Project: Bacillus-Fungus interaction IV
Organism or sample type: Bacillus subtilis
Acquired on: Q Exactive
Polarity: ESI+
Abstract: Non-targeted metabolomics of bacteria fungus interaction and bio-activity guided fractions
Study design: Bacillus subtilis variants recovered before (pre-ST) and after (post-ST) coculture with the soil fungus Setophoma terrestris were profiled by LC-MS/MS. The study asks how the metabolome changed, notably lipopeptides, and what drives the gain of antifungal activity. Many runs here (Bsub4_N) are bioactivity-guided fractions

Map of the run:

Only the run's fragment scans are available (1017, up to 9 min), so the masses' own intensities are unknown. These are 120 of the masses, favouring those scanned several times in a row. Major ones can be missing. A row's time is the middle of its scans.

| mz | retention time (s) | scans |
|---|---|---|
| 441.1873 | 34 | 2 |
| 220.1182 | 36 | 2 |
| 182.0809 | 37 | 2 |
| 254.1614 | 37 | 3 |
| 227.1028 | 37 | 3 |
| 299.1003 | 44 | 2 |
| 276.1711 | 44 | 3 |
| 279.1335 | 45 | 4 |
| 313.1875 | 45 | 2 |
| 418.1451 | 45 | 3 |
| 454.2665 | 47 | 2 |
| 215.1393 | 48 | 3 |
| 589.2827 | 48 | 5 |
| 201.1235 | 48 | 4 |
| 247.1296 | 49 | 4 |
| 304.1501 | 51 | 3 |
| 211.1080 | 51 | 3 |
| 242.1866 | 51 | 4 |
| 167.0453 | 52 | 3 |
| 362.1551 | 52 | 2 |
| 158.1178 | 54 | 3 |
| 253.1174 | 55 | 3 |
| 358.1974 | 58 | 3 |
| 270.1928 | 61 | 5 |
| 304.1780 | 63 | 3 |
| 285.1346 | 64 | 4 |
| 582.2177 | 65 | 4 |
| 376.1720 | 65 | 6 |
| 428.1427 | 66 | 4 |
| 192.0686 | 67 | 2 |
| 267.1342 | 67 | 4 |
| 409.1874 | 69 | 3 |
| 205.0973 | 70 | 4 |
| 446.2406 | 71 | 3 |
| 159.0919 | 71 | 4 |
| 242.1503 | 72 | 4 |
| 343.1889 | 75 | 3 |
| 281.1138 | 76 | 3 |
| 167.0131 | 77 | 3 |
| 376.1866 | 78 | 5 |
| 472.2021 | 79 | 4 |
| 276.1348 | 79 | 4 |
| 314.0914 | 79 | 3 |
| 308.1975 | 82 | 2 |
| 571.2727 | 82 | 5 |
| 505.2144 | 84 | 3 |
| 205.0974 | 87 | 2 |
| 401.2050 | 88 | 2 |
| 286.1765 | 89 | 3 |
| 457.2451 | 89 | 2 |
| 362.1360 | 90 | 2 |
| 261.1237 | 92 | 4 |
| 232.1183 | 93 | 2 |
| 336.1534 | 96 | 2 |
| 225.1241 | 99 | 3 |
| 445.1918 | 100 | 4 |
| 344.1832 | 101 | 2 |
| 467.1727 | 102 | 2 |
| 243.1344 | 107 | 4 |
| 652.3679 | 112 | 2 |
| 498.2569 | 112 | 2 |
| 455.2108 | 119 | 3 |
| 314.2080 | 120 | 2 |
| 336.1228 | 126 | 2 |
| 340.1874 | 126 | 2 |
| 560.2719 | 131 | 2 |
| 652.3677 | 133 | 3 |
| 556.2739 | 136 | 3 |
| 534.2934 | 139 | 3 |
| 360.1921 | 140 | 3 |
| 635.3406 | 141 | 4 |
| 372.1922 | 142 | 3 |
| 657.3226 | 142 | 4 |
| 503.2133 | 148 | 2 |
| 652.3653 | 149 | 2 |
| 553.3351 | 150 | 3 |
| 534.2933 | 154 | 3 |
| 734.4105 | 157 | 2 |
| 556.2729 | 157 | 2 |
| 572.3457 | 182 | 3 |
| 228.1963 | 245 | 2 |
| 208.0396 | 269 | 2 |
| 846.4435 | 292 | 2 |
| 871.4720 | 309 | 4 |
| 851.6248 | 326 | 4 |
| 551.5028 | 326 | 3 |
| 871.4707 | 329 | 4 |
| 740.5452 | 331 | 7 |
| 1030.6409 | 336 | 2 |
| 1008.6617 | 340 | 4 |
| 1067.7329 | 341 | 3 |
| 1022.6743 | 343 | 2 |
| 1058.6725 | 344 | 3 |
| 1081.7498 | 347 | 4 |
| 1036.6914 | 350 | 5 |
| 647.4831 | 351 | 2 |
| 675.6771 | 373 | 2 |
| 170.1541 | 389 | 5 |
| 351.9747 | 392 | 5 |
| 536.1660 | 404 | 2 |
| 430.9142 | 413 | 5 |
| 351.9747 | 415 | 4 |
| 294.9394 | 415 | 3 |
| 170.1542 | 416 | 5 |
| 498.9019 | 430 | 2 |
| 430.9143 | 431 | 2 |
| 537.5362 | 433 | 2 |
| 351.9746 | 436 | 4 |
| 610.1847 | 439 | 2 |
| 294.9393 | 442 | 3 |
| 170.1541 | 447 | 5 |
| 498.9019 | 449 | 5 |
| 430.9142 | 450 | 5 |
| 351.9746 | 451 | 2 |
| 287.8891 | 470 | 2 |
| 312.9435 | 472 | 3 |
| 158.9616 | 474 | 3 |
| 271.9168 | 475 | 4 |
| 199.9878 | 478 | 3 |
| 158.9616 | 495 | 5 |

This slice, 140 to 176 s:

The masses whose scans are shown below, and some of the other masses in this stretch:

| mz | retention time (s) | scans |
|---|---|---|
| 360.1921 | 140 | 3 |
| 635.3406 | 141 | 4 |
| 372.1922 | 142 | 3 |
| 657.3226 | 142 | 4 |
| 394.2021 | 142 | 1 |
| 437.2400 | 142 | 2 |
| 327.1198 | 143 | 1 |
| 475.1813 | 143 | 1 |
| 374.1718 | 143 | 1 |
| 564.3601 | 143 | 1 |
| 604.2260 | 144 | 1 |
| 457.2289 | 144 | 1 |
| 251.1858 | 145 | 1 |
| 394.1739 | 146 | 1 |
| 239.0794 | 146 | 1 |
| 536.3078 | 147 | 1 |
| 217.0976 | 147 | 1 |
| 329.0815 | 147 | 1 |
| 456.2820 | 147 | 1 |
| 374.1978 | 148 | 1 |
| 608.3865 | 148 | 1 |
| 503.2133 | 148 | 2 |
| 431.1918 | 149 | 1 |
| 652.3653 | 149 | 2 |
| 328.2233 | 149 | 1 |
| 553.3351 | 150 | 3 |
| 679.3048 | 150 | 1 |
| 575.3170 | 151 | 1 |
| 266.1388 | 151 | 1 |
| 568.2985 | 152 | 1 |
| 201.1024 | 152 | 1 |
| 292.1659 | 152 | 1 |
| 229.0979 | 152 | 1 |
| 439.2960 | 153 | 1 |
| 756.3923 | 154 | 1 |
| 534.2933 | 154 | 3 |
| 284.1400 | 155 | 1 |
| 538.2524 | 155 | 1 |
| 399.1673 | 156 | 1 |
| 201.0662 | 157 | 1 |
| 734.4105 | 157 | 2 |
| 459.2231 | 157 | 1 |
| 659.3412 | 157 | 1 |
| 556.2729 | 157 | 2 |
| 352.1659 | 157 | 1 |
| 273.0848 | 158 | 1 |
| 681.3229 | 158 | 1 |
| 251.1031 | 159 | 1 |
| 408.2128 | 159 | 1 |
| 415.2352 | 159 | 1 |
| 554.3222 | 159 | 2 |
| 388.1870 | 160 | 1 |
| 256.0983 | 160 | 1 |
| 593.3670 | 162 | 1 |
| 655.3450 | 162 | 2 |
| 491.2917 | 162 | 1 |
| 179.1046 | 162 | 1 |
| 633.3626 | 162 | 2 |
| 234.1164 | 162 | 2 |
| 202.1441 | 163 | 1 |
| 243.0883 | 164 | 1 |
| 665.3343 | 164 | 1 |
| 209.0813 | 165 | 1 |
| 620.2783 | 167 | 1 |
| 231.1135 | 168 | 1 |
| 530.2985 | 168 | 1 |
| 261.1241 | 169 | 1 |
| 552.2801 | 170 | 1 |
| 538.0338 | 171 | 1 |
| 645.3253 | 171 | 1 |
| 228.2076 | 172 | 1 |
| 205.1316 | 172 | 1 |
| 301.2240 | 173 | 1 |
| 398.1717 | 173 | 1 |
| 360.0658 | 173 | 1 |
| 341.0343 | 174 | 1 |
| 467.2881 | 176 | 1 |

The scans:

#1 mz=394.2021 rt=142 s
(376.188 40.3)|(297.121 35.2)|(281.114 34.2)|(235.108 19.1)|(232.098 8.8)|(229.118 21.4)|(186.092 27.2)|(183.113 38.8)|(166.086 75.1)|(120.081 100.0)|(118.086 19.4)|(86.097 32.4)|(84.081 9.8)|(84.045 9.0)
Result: Fragments with one fitting formula: 120.081 C8H10N+, 118.086 C5H12NO2+, 86.097 C5H12N+, 84.081 C5H10N+, 84.045 C4H6NO+. Commonly read as 120.081 (phenylalanine immonium), 86.097 (leucine or isoleucine immonium), though other structures fit.

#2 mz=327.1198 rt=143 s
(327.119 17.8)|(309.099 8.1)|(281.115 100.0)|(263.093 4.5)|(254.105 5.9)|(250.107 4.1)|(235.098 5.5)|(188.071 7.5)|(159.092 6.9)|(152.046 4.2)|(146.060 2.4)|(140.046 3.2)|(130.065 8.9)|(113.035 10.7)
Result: Losses from the precursor: CH2O2 to 281.115. Fragments with one fitting formula: 159.092 C10H11N2+, 130.065 C9H8N+, 113.035 C4H5N2O2+. Tentative formulas, best first: C15H15N6O3+, score 0.20.

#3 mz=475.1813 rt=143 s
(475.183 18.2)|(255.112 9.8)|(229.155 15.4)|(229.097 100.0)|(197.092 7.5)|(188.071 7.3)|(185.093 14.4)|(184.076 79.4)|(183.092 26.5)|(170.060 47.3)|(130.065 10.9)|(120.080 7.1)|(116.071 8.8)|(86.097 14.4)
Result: Fragments with one fitting formula: 130.065 C9H8N+, 116.071 C5H10NO2+, 86.097 C5H12N+.

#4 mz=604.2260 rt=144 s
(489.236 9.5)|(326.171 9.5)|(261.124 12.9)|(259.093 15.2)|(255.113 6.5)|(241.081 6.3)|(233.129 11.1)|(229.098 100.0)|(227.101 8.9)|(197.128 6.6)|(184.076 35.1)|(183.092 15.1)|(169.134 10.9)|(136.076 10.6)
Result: Fragments with one fitting formula: 169.134 C9H17N2O+, 136.076 C8H10NO+.

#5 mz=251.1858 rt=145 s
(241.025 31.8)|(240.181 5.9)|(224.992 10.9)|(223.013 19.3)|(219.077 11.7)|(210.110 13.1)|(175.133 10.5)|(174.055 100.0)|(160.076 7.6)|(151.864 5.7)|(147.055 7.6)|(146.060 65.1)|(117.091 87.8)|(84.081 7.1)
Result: Composition C12H27O5+; not identified further. This scan alone may not settle the call. Some main peaks are unassigned, so the spectrum may be mixed.

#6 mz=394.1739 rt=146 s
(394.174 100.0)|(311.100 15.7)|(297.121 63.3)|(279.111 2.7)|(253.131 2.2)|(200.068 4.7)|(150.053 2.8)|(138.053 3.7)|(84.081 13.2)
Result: C20H25N3NaO4+; most likely C20H25N3O4 as [M+Na]+. No structure assigned.

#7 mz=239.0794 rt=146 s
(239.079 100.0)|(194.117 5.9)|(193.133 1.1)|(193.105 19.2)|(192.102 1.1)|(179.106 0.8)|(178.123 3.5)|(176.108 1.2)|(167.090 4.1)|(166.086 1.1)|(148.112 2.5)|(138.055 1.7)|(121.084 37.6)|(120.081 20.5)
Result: Composition C12H12N2NaO2+; not identified further. Another ion of the same compound would help confirm this.

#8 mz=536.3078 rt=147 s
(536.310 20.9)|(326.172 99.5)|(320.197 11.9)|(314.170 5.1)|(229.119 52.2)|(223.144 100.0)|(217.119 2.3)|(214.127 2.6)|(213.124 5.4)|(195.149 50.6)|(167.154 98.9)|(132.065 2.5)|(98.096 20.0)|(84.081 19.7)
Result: Best ion formula, uncertain: C26H42N5O7+.

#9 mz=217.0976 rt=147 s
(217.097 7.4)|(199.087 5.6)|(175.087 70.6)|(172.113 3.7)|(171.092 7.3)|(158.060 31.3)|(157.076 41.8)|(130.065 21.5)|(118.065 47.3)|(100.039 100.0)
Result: Losses from the precursor: C2H2O to 175.087, C2H4O2 to 157.076. Likely N-Acetyl-beta-oxotryptamine, CC(=O)NCC(=O)c1c[nH]c2ccccc12 (C12H12N2O2, [M+H]+).
Chance of each structure for C12H12N2O2 [M+H]+:
- N-Acetyl-beta-oxotryptamine, CC(=O)NCC(=O)c1c[nH]c2ccccc12 0.71
- N-[(1S)-1-(1H-indol-3-yl)-2-oxoethyl]acetamide, CC(=O)NC(C=O)c1c[nH]c2ccccc12 0.04
- other 0.25

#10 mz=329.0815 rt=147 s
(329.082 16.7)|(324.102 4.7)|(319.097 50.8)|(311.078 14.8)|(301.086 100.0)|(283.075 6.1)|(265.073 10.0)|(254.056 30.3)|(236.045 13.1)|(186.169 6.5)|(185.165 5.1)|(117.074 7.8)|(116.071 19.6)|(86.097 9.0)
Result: Losses from the precursor: CO to 301.086. Fragments with one fitting formula: 116.071 C5H10NO2+, 86.097 C5H12N+.

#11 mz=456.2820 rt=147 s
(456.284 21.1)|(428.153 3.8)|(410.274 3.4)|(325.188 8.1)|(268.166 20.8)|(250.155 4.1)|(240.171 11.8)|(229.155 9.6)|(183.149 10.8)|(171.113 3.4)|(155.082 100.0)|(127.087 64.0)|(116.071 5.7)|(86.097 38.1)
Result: [M+H]+ of C21H37N5O6; a weak lead is CCC(C)C(NC(=O)CNC(=O)C(CC(C)C)NC(=O)C1CCCN1C(=O)CN)C(=O)O or something close to it.
Chance of each structure for C21H37N5O6 [M+H]+:
- CCC(C)C(NC(=O)CNC(=O)C(CC(C)C)NC(=O)C1CCCN1C(=O)CN)C(=O)O 0.24
- CC(C)CC(NC(=O)CNC(=O)C(CC(C)C)NC(=O)C1CCCN1C(=O)CN)C(=O)O 0.16
- other 0.60

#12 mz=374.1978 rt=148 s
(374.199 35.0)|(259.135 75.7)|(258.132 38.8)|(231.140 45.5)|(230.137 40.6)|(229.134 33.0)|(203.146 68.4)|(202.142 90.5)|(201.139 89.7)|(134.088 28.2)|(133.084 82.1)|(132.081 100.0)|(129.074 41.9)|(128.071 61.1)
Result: Fragments with one fitting formula: 132.081 C9H10N+, 128.071 C6H10NO2+.

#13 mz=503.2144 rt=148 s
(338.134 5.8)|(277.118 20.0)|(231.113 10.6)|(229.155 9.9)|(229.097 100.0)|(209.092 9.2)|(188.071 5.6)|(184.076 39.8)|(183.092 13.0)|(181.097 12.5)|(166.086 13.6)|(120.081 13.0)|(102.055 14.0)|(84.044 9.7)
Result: Fragments with one fitting formula: 120.081 C8H10N+, 102.055 C4H8NO2+, 84.044 C4H6NO+. Tentative formulas, best first: C24H31N4O8+, score 0.27.

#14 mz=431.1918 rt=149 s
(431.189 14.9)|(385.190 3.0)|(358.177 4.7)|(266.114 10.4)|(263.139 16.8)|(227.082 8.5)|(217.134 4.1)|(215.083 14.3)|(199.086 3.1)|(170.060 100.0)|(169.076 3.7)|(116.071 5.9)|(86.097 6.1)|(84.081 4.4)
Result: Fragments with one fitting formula: 116.071 C5H10NO2+, 86.097 C5H12N+.

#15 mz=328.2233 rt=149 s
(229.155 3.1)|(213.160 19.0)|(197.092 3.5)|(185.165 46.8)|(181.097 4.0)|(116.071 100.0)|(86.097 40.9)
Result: C16H30N3O4+; most likely C16H29N3O4 as [M+H]+. No structure assigned.
Chance of each structure for C16H29N3O4 [M+H]+:
- Ile-Val-Pro, CCC(C)C(N)C(=O)NC(C(=O)N1CCCC1C(=O)O)C(C)C 0.10
- Val-Ile-Pro, CCC(C)C(NC(=O)C(N)C(C)C)C(=O)N1CCCC1C(=O)O 0.08
- Leu-Val-Pro, CC(C)CC(N)C(=O)NC(C(=O)N1CCCC1C(=O)O)C(C)C 0.06
- Val-Leu-Pro, CC(C)CC(NC(=O)C(N)C(C)C)C(=O)N1CCCC1C(=O)O 0.04
- other 0.72

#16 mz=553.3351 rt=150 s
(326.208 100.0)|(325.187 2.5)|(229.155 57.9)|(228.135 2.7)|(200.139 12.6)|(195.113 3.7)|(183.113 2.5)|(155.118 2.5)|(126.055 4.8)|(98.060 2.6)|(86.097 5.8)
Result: [M+H]+ of C26H44N6O7; a weak lead is CCC(C)C(NC(=O)C(N)CC(N)=O)C(=O)N1CCCC1C(=O)N1CCCC1C(=O)NC(CC(C)C)C(=O)O or something close to it. Class: Polypeptides.

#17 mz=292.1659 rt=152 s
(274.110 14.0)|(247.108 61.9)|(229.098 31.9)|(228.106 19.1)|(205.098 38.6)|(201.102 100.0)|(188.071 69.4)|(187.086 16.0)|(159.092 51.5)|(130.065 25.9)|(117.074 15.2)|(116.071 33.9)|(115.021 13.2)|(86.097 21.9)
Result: Losses from the precursor: C2H7N to 247.108, C3H9NO2 to 201.102. C15H22N3O3+; most likely C15H18N2O3 as [M+NH4]+. No structure assigned.
Chance of each structure for C15H18N2O3 [M+NH4]+:
- 3-(1H-indol-3-yl)-2-(2-methylpropanamido)propanoic acid, CC(C)C(=O)NC(Cc1c[nH]c2ccccc12)C(=O)O 0.13
- ethyl (2S)-2-acetamido-3-(1H-indol-3-yl)propanoate, CCOC(=O)C(Cc1c[nH]c2ccccc12)NC(C)=O 0.07
- C4:0 N-Acyl Tryptophan, CCCC(=O)NC(Cc1c[nH]c2ccccc12)C(=O)O (in silico) 0.06
- other 0.74

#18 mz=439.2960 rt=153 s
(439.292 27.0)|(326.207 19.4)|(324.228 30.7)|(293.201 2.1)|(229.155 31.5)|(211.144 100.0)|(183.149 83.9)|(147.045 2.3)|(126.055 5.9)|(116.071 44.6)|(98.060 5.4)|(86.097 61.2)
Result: Fragments with one fitting formula: 126.055 C6H8NO2+, 116.071 C5H10NO2+, 98.060 C5H8NO+, 86.097 C5H12N+. Commonly read as 86.097 (leucine or isoleucine immonium), though other structures fit. Tentative formulas, best first: C27H39N2O3+, score 0.87. The first would be C27H38N2O3 as [M+H]+.

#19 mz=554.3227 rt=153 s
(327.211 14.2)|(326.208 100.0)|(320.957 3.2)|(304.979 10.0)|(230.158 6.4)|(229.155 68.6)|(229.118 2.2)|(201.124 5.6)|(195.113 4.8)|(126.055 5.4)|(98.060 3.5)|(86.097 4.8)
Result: Fragments with one fitting formula: 126.055 C6H8NO2+. Tentative formulas, best first: C31H44N3O6+, score 0.23.

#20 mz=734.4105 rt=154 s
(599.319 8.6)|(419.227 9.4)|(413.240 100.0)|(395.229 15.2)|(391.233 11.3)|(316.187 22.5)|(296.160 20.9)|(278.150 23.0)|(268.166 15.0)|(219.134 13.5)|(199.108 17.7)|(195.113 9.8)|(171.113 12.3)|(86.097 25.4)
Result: Best ion formula, uncertain: C35H56N7O10+.

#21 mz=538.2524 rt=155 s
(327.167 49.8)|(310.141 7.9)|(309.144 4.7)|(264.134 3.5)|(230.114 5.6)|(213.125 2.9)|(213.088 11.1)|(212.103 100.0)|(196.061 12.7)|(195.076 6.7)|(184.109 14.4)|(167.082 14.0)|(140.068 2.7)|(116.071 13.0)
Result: Best ion formula, uncertain: C24H36N5O9+. This scan alone may not settle the call.
Chance of each structure for C24H35N5O9 [M+H]+:
- CC(C)C(NC(=O)CNC(=O)C(Cc1ccccc1)NC(=O)C(CCC(=O)O)NC(=O)C(N)CO)C(=O)O (in silico) 0.10
- other 0.90

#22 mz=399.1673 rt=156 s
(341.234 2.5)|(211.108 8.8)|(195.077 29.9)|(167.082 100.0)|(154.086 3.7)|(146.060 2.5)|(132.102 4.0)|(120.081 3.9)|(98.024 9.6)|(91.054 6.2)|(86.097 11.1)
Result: Fragments with one fitting formula: 167.082 C8H11N2O2+, 98.024 C4H4NO2+, 91.054 C7H7+, 86.097 C5H12N+. Tentative formulas, best first: C20H23N4O5+, score 0.43.

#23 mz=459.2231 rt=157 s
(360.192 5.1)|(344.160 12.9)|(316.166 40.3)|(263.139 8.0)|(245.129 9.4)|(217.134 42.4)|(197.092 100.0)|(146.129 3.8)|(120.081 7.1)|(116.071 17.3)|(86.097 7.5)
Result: Fragments with one fitting formula: 120.081 C8H10N+, 116.071 C5H10NO2+, 86.097 C5H12N+.

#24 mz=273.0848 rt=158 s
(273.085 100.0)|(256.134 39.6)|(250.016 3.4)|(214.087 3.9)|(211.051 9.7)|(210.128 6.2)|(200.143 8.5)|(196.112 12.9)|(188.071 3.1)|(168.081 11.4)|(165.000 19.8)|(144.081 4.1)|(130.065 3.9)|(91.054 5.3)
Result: Composition C12H14N2NaO4+; not identified further. Another ion of the same compound would help confirm this.

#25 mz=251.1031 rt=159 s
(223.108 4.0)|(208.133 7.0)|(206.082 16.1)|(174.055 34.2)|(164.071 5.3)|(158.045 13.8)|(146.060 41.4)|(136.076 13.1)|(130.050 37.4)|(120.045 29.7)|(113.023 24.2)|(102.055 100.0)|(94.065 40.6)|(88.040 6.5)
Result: Losses from the precursor: CH3NO to 206.082. [M+H]+ of C12H14N2O4; a weak lead is methyl 4-(2-aminophenyl)-2-formamido-4-oxobutanoate, COC(=O)C(CC(=O)c1ccccc1N)NC=O or something close to it. Class: Carboxylic acids and derivatives.
Chance of each structure for C12H14N2O4 [M+H]+:
- methyl 4-(2-aminophenyl)-2-formamido-4-oxobutanoate, COC(=O)C(CC(=O)c1ccccc1N)NC=O 0.34
- other 0.66

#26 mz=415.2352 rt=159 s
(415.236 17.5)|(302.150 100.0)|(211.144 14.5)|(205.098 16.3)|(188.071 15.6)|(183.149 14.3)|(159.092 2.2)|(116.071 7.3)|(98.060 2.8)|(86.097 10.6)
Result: C22H31N4O4+; most likely C22H30N4O4 as [M+H]+. No structure assigned.
Chance of each structure for C22H30N4O4 [M+H]+:
- CC(C)CC(N)C(=O)N1CCCC1C(=O)NC(Cc1c[nH]c2ccccc12)C(=O)O 0.11
- CCC(C)C(N)C(=O)N1CCCC1C(=O)NC(Cc1c[nH]c2ccccc12)C(=O)O 0.06
- other 0.83

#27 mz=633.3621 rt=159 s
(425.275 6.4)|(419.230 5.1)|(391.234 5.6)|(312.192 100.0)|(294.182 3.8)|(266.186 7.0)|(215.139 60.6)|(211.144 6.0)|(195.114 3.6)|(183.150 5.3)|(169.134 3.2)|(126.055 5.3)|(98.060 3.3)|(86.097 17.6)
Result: C31H49N6O8+; most likely C31H48N6O8 as [M+H]+. No structure assigned.

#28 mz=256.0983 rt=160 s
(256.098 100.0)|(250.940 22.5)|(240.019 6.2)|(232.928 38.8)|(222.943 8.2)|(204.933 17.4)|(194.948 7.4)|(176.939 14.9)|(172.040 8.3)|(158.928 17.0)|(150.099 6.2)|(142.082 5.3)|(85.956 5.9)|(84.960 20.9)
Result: Composition C10H19NNaO3S+; not identified further. Another ion of the same compound would help confirm this.

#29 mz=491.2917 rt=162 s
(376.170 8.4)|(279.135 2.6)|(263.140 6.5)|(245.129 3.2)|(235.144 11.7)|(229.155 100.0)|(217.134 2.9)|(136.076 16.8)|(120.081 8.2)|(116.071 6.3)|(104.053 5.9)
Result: Fragments with one fitting formula: 136.076 C8H10NO+, 120.081 C8H10N+, 116.071 C5H10NO2+. Commonly read as 136.076 (tyrosine immonium), though other structures fit. Tentative formulas, best first: C30H39N2O4+, score 0.19.

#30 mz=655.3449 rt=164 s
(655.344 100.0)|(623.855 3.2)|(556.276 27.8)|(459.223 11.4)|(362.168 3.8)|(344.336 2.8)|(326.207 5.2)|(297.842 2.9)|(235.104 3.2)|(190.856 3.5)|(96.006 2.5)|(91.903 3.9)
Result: Elutes with scan 27, and the two masses fit one molecule, C31H48N6O8, as [M+H]+ there and [M+Na]+ here. So this ion is probably C31H48N6NaO8+.

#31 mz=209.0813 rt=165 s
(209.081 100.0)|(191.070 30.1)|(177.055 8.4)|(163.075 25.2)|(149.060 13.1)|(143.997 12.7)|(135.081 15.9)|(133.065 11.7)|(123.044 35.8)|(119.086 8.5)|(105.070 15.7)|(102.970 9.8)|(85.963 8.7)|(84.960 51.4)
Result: Losses from the precursor: H2O to 191.070, CH2O2 to 163.075, C2H4O2 to 149.060, C2H2O3 to 135.081. C11H13O4+; most likely C11H12O4 as [M+H]+. No structure assigned.

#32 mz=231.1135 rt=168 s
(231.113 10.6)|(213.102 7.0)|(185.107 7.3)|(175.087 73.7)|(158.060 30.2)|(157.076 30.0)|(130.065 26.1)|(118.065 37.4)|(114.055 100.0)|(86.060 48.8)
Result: Likely N-[2-(1H-indol-3-yl)-2-oxoethyl]propanamide, CCC(=O)NCC(=O)c1c[nH]c2ccccc12 (C13H14N2O2, [M+H]+). Class: Indoles and derivatives.
Chance of each structure for C13H14N2O2 [M+H]+:
- N-[2-(1H-indol-3-yl)-2-oxoethyl]propanamide, CCC(=O)NCC(=O)c1c[nH]c2ccccc12 0.76
- other 0.24

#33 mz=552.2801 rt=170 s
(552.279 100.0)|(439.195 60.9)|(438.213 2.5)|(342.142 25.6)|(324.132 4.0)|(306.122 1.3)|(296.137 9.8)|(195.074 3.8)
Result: [M+Na]+ of C27H39N5O6; a weak lead is CC(C)CC(NC(=O)C1CCCN1C(=O)C(Cc1ccccc1)NC(=O)C1CCCN1C(=O)CN)C(=O)O or something close to it.

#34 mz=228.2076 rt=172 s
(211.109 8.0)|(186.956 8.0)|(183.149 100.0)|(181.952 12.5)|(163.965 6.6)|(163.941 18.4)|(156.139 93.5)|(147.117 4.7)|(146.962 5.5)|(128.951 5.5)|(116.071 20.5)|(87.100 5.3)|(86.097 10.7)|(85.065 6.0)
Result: Losses from the precursor: C2H7N to 183.149. Best ion formula, uncertain: C12H26N3O+. The call may need more than this one scan.

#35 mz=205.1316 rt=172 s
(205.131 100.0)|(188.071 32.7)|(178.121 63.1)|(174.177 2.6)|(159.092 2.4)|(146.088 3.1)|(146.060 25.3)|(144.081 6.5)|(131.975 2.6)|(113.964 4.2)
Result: Losses from the precursor: HCN to 178.121. Best ion formula, uncertain: C10H18N2NaO+.

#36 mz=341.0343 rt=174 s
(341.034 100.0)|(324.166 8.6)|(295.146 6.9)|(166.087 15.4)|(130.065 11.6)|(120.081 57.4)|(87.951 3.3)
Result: Fragments with one fitting formula: 130.065 C9H8N+, 120.081 C8H10N+. Commonly read as 130.065 (indole methylene), 120.081 (phenylalanine immonium), though other structures fit.

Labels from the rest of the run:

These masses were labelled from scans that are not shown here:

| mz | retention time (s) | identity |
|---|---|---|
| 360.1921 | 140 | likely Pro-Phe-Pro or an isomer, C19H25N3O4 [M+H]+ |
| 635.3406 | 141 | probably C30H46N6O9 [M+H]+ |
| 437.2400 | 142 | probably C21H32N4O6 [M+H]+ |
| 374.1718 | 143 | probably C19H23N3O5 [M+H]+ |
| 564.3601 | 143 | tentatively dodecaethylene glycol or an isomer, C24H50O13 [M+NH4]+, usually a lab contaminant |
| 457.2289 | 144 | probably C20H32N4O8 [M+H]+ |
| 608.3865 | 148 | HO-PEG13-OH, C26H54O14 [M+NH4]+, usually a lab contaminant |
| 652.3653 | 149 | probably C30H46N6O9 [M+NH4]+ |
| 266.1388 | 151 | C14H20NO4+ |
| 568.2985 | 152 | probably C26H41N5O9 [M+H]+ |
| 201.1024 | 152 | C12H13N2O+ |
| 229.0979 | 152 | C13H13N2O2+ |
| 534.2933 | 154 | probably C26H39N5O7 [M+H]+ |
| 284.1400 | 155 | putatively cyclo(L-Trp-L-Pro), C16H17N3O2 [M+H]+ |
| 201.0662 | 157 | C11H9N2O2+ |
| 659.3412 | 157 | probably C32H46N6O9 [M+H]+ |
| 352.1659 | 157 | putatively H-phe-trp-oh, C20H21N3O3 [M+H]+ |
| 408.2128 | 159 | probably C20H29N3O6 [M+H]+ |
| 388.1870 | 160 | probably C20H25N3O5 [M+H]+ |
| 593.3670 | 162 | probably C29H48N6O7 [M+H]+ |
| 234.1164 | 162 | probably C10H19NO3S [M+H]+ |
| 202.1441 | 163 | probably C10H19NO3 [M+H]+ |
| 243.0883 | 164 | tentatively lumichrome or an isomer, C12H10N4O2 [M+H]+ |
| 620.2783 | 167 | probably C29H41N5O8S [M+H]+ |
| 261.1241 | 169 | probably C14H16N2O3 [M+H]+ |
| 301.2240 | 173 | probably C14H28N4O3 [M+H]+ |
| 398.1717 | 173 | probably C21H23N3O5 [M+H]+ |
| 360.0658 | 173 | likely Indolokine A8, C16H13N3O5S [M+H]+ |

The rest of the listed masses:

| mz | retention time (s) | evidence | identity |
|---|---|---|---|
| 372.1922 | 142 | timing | probably [M+H]+ of the molecule that gives 394.1739 (C20H25N3O4) |
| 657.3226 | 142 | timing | probably [M+Na]+ of the molecule that gives 635.3406 (C30H46N6O9) |
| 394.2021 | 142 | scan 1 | not assigned |
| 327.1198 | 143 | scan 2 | not assigned |
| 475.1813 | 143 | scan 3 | not assigned |
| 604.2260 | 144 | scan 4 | not assigned |
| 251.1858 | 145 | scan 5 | probably C12H27O5+ (the spectrum may be mixed) |
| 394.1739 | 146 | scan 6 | probably C20H25N3O4 [M+Na]+ |
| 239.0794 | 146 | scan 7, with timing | probably [M+Na]+ of the molecule that gives 217.0976 (likely N-Acetyl-beta-oxotryptamine) |
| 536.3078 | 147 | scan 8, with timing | probably [M+H-NH3]+ of the molecule that gives 553.3351 (C26H44N6O7) |
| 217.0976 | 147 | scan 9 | likely N-Acetyl-beta-oxotryptamine, C12H12N2O2 [M+H]+ |
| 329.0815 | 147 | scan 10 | not assigned |
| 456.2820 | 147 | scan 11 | tentatively CCC(C)C(NC(=O)CNC(=O)C(CC(C)C)NC(=O)C1CCCN1C(=O)CN)C(=O)O or an isomer, C21H37N5O6 [M+H]+ |
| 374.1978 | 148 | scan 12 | not assigned |
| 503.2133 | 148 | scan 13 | not assigned |
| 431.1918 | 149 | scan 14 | not assigned |
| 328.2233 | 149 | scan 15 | probably C16H29N3O4 [M+H]+ |
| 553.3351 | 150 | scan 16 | tentatively CCC(C)C(NC(=O)C(N)CC(N)=O)C(=O)N1CCCC1C(=O)N1CCCC1C(=O)NC(CC(C)C)C(=O)O or an isomer, C26H44N6O7 [M+H]+ |
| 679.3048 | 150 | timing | probably [M+2Na-H]+ of the molecule that gives 652.3653 (C30H46N6O9) |
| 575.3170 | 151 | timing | probably [M+Na]+ of the molecule that gives 553.3351 (C26H44N6O7) |
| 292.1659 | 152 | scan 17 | probably C15H18N2O3 [M+NH4]+ |
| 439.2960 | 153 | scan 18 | not assigned |
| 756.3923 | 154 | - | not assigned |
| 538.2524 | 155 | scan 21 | tentatively C24H36N5O9+ |
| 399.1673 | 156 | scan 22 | not assigned |
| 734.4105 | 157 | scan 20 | tentatively C35H56N7O10+ |
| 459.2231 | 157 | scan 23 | not assigned |
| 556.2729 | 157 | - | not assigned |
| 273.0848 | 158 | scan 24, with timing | probably [M+Na]+ of the molecule that gives 251.1031 (C12H14N2O4) |
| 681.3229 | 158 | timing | probably [M+Na]+ of the molecule that gives 659.3412 (C32H46N6O9) |
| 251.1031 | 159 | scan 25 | tentatively methyl 4-(2-aminophenyl)-2-formamido-4-oxobutanoate or an isomer, C12H14N2O4 [M+H]+ |
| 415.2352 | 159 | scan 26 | probably C22H30N4O4 [M+H]+ |
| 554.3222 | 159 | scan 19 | not assigned |
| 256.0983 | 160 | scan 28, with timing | probably [M+Na]+ of the molecule that gives 234.1164 (C10H19NO3S) |
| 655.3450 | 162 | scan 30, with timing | probably [M+Na]+ of the molecule that gives 633.3626 (C31H48N6O8) |
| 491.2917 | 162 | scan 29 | not assigned |
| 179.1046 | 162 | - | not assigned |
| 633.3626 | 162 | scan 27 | probably C31H48N6O8 [M+H]+ |
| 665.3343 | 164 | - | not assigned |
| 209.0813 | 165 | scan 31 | probably C11H12O4 [M+H]+ |
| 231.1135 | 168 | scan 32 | likely N-[2-(1H-indol-3-yl)-2-oxoethyl]propanamide, C13H14N2O2 [M+H]+ |
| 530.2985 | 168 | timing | probably [M+H]+ of the molecule that gives 552.2801 (C27H39N5O6) |
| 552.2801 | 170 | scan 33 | tentatively CC(C)CC(NC(=O)C1CCCN1C(=O)C(Cc1ccccc1)NC(=O)C1CCCN1C(=O)CN)C(=O)O or an isomer, C27H39N5O6 [M+Na]+ |
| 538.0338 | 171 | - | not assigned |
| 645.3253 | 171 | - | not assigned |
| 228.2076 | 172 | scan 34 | tentatively C12H26N3O+ |
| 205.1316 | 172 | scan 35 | tentatively C10H18N2NaO+ |
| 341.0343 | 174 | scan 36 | not assigned |
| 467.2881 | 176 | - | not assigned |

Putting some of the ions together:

- At 141 s, 2 masses probably come from one molecule, C30H46N6O9: 635.3406 [M+H]+ and 657.3226 [M+Na]+.
- At 146 s, 2 masses probably come from one molecule, C20H25N3O4: 394.1739 [M+Na]+ and 372.1922 [M+H]+.
- At 147 s, 2 masses probably come from one molecule, likely N-Acetyl-beta-oxotryptamine (C12H12N2O2): 217.0976 [M+H]+ and 239.0794 [M+Na]+.
- At 149 s, 2 masses probably come from one molecule, C30H46N6O9: 652.3653 [M+NH4]+ and 679.3048 [M+2Na-H]+.
- At 150 s, 3 masses probably come from one molecule, tentatively CCC(C)C(NC(=O)C(N)CC(N)=O)C(=O)N1CCCC1C(=O)N1CCCC1C(=O)NC(CC(C)C)C(=O)O or an isomer (C26H44N6O7): 553.3351 [M+H]+, 575.3170 [M+Na]+ and 536.3078 [M+H-NH3]+.
- At 157 s, 2 masses probably come from one molecule, C32H46N6O9: 659.3412 [M+H]+ and 681.3229 [M+Na]+.
- At 159 s, 2 masses probably come from one molecule, tentatively methyl 4-(2-aminophenyl)-2-formamido-4-oxobutanoate or an isomer (C12H14N2O4): 251.1031 [M+H]+ and 273.0848 [M+Na]+.
- At 162 s, 2 masses probably come from one molecule, C31H48N6O8: 633.3626 [M+H]+ and 655.3450 [M+Na]+.
- At 162 s, 2 masses probably come from one molecule, C10H19NO3S: 234.1164 [M+H]+ and 256.0983 [M+Na]+.
- At 170 s, 2 masses probably come from one molecule, tentatively CC(C)CC(NC(=O)C1CCCN1C(=O)C(Cc1ccccc1)NC(=O)C1CCCN1C(=O)CN)C(=O)O or an isomer (C27H39N5O6): 552.2801 [M+Na]+ and 530.2985 [M+H]+.